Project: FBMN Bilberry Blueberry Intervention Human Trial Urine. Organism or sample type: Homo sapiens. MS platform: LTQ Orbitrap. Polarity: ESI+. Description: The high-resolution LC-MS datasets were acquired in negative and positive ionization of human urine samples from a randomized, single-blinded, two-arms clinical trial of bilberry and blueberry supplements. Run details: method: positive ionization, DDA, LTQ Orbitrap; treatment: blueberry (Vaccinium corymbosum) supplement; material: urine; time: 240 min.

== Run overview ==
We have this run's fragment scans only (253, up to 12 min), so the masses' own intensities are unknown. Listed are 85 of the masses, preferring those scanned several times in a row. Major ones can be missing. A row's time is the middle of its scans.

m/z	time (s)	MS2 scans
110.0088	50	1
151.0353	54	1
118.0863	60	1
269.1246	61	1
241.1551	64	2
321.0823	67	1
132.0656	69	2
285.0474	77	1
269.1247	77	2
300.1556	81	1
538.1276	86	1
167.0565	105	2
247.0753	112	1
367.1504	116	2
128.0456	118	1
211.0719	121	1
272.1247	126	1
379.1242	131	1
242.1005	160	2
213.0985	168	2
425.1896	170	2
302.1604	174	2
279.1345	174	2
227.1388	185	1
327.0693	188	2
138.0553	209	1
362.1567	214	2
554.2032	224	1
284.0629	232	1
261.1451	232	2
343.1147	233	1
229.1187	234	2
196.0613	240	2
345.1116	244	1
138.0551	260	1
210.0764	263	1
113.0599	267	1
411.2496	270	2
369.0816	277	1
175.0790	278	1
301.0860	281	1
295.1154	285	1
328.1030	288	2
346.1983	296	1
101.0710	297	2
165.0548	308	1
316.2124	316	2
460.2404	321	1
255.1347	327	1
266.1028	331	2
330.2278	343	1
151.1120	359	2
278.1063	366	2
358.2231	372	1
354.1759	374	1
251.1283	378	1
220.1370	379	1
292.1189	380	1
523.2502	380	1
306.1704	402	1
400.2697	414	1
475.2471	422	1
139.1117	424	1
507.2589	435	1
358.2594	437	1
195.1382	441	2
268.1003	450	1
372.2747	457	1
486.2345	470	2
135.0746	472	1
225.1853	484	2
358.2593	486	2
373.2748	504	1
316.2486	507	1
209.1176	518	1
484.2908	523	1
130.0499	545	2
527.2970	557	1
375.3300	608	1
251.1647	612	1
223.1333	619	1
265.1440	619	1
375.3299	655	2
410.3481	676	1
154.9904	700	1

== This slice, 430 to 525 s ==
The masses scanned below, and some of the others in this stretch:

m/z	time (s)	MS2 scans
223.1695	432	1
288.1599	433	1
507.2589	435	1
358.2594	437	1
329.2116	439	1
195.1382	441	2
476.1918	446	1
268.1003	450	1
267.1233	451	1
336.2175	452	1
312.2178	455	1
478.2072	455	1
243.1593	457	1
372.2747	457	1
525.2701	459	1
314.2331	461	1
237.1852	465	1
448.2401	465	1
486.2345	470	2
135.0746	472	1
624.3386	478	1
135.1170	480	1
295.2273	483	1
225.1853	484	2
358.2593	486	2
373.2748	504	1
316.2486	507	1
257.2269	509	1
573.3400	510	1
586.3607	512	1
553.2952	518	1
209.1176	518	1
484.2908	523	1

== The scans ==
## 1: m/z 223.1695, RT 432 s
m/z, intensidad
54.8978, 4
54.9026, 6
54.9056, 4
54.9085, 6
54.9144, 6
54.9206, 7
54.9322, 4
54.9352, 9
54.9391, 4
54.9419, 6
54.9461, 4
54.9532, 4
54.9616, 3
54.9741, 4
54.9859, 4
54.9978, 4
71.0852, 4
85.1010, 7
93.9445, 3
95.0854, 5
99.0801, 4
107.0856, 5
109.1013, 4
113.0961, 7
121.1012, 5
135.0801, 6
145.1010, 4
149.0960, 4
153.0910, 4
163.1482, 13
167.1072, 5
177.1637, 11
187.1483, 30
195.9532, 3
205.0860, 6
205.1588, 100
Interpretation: Composition C14H23O2+; not identified further.
Peak formulas, by exact mass:
  71.0852 C5H11+
  85.1010 C6H13+
  95.0854 C7H11+
  99.0801 C6H11O+
  107.0856 C8H11+
  113.0961 C7H13O+
  121.1012 C9H13+
  135.0801 C9H11O+
  149.0960 C10H13O+
  153.0910 C9H13O2+
  163.1482 C12H19+
  167.1072 C10H15O2+
  177.1637 C13H21+
  187.1483 C14H19+
  205.1588 C14H21O+

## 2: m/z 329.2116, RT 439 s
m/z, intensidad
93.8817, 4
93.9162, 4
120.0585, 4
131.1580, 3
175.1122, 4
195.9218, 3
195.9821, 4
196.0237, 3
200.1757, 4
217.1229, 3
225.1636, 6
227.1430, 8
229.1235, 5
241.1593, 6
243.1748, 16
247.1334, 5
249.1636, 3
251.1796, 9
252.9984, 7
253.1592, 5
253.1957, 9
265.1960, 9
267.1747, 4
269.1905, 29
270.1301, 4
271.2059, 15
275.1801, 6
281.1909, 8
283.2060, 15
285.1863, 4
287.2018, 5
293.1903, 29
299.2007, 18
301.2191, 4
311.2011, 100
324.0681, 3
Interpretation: C21H29O3+; most likely C21H28O3 as [M+H]+. No structure assigned.

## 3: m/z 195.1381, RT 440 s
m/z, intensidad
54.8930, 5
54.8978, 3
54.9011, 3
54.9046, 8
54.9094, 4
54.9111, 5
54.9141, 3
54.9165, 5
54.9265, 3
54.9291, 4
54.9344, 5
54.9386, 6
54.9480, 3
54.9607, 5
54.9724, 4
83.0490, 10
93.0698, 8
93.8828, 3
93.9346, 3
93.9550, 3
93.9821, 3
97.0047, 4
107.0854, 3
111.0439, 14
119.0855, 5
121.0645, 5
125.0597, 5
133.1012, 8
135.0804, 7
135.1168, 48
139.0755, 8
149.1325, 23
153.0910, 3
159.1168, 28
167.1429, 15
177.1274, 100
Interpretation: Composition C12H19O2+; not identified further.
Peak formulas, by exact mass:
  83.0490 C5H7O+
  93.0698 C7H9+
  111.0439 C6H7O2+
  119.0855 C9H11+
  121.0645 C8H9O+
  125.0597 C7H9O2+
  133.1012 C10H13+
  135.0804 C9H11O+
  135.1168 C10H15+
  139.0755 C8H11O2+
  149.1325 C11H17+
  159.1168 C12H15+
  167.1429 C11H19O+
  177.1274 C12H17O+

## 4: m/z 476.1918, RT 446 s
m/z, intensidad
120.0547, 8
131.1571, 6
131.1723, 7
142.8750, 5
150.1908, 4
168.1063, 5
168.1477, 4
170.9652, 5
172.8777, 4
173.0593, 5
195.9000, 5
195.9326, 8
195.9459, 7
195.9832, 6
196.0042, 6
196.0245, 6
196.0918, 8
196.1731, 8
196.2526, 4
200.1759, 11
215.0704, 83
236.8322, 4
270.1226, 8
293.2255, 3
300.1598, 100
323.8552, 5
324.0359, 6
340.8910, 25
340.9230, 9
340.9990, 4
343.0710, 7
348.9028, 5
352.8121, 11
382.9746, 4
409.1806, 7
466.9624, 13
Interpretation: Best ion formula, uncertain: C24H30NO9+. A better scan would help confirm this.
Peak formulas, by exact mass:
  173.0593 C11H9O2+
  196.0245 C8H6NO5+
  215.0704 C13H11O3+
  300.1598 C18H22NO3+

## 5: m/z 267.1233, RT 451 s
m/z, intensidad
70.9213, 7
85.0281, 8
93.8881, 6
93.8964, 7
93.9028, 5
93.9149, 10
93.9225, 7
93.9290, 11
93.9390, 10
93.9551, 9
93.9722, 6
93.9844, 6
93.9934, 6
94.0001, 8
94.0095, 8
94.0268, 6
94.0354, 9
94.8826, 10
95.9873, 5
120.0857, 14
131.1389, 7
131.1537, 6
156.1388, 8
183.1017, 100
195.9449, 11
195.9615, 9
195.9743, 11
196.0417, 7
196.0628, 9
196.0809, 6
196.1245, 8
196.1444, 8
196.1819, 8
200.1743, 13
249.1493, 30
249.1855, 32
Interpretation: Best ion formula, uncertain: C14H19O5+. A better scan would help confirm this. Some main peaks are unassigned, so the spectrum may be mixed.

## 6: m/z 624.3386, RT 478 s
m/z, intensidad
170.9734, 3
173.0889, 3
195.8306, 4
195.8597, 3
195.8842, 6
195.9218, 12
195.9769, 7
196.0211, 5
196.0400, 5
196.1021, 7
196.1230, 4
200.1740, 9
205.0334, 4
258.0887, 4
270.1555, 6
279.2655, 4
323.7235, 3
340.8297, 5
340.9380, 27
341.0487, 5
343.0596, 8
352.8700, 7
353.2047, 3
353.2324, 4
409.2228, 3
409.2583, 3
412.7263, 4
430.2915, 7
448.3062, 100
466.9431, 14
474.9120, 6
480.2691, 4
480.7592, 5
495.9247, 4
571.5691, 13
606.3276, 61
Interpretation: Neutral losses: H2O to 606.3276, C6H8O6 to 448.3062. No confident formula. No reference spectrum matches.

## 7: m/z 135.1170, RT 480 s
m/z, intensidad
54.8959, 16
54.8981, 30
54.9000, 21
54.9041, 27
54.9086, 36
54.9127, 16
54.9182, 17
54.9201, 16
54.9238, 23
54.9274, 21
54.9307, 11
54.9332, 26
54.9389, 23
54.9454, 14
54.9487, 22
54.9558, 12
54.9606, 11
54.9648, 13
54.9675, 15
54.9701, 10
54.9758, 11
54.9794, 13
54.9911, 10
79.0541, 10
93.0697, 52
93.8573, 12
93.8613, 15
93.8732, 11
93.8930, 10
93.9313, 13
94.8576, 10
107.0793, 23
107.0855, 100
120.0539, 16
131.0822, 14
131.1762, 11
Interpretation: Composition C10H15+; not identified further. Some main peaks are unassigned, so the spectrum may be mixed.

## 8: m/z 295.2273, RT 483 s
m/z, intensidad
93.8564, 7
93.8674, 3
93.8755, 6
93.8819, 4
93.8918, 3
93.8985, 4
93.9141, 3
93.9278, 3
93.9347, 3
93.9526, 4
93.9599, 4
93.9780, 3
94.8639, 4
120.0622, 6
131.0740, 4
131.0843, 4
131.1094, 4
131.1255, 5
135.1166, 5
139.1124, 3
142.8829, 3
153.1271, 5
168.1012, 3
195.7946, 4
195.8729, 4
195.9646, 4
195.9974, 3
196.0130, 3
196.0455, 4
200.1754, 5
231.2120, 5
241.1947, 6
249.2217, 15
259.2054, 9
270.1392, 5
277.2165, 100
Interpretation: C18H31O3+; most likely C18H30O3 as [M+H]+. No structure assigned.
Peak formulas, by exact mass:
  131.0843 C10H11+
  135.1166 C10H15+
  153.1271 C10H17O+
  241.1947 C18H25+
  249.2217 C17H29O+
  259.2054 C18H27O+
  277.2165 C18H29O2+

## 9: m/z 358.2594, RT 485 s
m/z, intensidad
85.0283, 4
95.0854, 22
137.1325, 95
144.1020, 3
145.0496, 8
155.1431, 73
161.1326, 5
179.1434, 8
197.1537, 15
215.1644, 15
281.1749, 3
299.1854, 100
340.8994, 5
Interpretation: Composition C19H36NO5+; not identified further.
Peak formulas, by exact mass:
  95.0854 C7H11+
  137.1325 C10H17+
  145.0496 C6H9O4+
  155.1431 C10H19O+
  161.1326 C12H17+
  179.1434 C12H19O+
  197.1537 C12H21O2+
  215.1644 C12H23O3+
  299.1854 C16H27O5+

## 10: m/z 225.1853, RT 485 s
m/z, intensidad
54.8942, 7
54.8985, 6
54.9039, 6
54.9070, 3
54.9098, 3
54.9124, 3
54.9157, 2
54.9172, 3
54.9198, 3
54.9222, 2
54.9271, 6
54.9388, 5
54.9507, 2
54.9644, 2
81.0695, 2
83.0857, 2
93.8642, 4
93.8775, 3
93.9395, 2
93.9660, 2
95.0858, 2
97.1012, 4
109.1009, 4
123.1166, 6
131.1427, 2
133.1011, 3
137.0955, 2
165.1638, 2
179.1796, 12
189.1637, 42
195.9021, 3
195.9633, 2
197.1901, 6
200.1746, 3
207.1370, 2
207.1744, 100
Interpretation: C14H25O2+; most likely C14H24O2 as [M+H]+. No structure assigned.
Peak formulas, by exact mass:
  97.1012 C7H13+
  109.1009 C8H13+
  123.1166 C9H15+
  179.1796 C13H23+
  189.1637 C14H21+
  197.1901 C13H25O+
  207.1744 C14H23O+

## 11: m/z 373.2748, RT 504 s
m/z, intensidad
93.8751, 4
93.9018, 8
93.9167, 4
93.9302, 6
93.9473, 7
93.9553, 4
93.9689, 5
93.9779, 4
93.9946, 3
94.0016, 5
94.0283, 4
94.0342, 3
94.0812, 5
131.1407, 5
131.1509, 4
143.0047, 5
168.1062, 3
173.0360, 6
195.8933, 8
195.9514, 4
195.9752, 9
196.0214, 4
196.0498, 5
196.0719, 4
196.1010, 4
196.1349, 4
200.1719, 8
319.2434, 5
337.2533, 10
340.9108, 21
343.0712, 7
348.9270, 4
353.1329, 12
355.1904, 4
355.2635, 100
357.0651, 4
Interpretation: Best ion formula, uncertain: C24H37O3+. A better scan would help confirm this.
Peak formulas, by exact mass:
  355.2635 C24H35O2+

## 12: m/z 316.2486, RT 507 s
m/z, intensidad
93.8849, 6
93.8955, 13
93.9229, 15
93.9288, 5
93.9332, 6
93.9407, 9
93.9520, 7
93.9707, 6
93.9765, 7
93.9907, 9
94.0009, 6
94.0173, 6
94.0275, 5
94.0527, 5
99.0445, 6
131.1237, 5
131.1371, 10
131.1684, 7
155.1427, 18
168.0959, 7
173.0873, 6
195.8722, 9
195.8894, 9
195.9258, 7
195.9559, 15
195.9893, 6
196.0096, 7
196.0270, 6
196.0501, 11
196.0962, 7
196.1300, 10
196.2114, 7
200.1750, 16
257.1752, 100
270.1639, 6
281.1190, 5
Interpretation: Best ion formula, uncertain: C17H34NO4+.

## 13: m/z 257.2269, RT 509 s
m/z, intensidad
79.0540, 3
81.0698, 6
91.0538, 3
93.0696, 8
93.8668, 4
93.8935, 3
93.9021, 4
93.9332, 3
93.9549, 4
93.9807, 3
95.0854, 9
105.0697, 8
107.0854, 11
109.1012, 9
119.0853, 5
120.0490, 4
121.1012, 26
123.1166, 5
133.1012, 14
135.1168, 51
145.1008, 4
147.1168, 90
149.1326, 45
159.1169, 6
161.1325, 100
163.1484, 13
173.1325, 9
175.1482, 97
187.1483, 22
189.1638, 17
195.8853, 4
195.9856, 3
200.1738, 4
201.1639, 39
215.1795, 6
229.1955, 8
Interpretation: Composition C19H29+; not identified further.
Candidates, with the chance of each:
  16% Androstane-3,17-diol, CC12CCC3C(CCC4CC(O)CCC43C)C1CCC2O as [M+H-2H2O]+
  9% CC12CCCC1C1CC=C3CC(O)CCC3(C)C1CC2 as [M+H-H2O]+
  9% CC12CCCC=C1CCC1C2CCC2(C)C(O)CCC12 as [M+H-H2O]+
  66% not listed
Peak formulas, by exact mass:
  81.0698 C6H9+
  93.0696 C7H9+
  95.0854 C7H11+
  105.0697 C8H9+
  107.0854 C8H11+
  109.1012 C8H13+
  119.0853 C9H11+
  121.1012 C9H13+
  123.1166 C9H15+
  133.1012 C10H13+
  135.1168 C10H15+
  147.1168 C11H15+
  149.1326 C11H17+
  159.1169 C12H15+
  161.1325 C12H17+
  163.1484 C12H19+
  173.1325 C13H17+
  175.1482 C13H19+
  187.1483 C14H19+
  189.1638 C14H21+
  201.1639 C15H21+
  215.1795 C16H23+
  229.1955 C17H25+

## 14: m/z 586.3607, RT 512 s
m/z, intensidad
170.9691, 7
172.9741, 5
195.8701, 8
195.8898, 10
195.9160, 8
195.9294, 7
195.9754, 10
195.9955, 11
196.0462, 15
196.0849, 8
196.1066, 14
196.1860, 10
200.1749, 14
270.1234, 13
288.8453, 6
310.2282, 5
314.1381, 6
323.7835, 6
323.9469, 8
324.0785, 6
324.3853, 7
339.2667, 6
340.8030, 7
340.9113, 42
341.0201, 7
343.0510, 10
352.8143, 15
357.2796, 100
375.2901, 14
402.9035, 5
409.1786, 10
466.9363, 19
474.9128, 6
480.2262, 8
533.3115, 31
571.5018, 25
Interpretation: Best ion formula, uncertain: C30H52NO10+. A better scan would help confirm this.

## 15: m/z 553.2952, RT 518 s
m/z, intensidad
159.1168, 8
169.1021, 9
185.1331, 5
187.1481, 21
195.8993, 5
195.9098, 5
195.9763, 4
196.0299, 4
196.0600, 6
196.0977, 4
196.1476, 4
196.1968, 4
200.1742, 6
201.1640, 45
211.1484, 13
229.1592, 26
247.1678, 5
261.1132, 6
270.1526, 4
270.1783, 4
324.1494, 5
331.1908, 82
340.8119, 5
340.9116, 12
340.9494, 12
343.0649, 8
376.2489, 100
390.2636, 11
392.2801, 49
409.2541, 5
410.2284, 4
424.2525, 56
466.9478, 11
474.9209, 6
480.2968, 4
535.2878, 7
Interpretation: Best ion formula, uncertain: C28H45N2O7S+.
Peak formulas, by exact mass:
  159.1168 C12H15+
  187.1481 C14H19+
  196.0600 C9H10NO4+
  201.1640 C15H21+
  211.1484 C16H19+
  247.1678 C16H23O2+
  331.1908 C20H27O4+
  376.2489 C25H32N2O+•
  390.2636 C23H36NO4+
  392.2801 C23H38NO4+
  409.2541 C27H37OS+
  424.2525 C26H36N2OS+•

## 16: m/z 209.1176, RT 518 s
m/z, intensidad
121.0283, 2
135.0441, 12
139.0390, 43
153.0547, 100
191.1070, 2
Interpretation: C12H17O3+; most likely C12H16O3 as [M+H]+. No structure assigned.
Peak formulas, by exact mass:
  135.0441 C8H7O2+
  139.0390 C7H7O3+
  153.0547 C8H9O3+

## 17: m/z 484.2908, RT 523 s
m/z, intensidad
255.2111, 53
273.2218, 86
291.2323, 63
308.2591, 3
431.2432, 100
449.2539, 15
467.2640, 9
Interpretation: Tentatively Androsterone glucuronide, CC12CCC3C(CCC4CC(OC5OC(C(=O)O)C(O)C(O)C5O)CCC43C)C1CCC2=O or a related isomer (C25H38O8, [M+NH4]+). Class: Steroids and steroid derivatives.
Peak formulas, by exact mass:
  255.2111 C19H27+
  291.2323 C19H31O2+
  431.2432 C25H35O6+
  449.2539 C25H37O7+
  467.2640 C25H39O8+

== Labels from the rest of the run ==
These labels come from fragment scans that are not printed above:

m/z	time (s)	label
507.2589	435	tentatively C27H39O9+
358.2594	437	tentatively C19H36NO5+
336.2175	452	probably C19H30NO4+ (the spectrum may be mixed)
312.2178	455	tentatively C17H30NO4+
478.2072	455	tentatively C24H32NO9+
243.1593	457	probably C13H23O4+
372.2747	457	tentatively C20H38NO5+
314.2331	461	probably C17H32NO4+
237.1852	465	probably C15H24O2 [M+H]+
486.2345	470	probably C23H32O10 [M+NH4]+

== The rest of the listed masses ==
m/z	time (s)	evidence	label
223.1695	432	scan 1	C14H23O2+
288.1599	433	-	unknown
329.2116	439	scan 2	probably C21H28O3 [M+H]+
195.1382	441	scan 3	C12H19O2+
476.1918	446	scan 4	tentatively C24H30NO9+
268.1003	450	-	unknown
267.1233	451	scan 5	tentatively C14H19O5+ (the spectrum may be mixed)
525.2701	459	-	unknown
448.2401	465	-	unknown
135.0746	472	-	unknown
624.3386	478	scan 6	unknown
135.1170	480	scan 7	probably C10H15+ (the spectrum may be mixed)
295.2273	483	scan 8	probably C18H30O3 [M+H]+
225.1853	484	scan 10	probably C14H24O2 [M+H]+
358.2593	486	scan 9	C19H36NO5+
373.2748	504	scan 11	tentatively C24H37O3+
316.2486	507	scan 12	tentatively C17H34NO4+
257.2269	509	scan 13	C19H29+
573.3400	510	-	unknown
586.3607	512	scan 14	tentatively C30H52NO10+
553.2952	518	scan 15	tentatively C28H45N2O7S+
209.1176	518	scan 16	probably C12H16O3 [M+H]+
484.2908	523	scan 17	tentatively Androsterone glucuronide or an isomer, C25H38O8 [M+NH4]+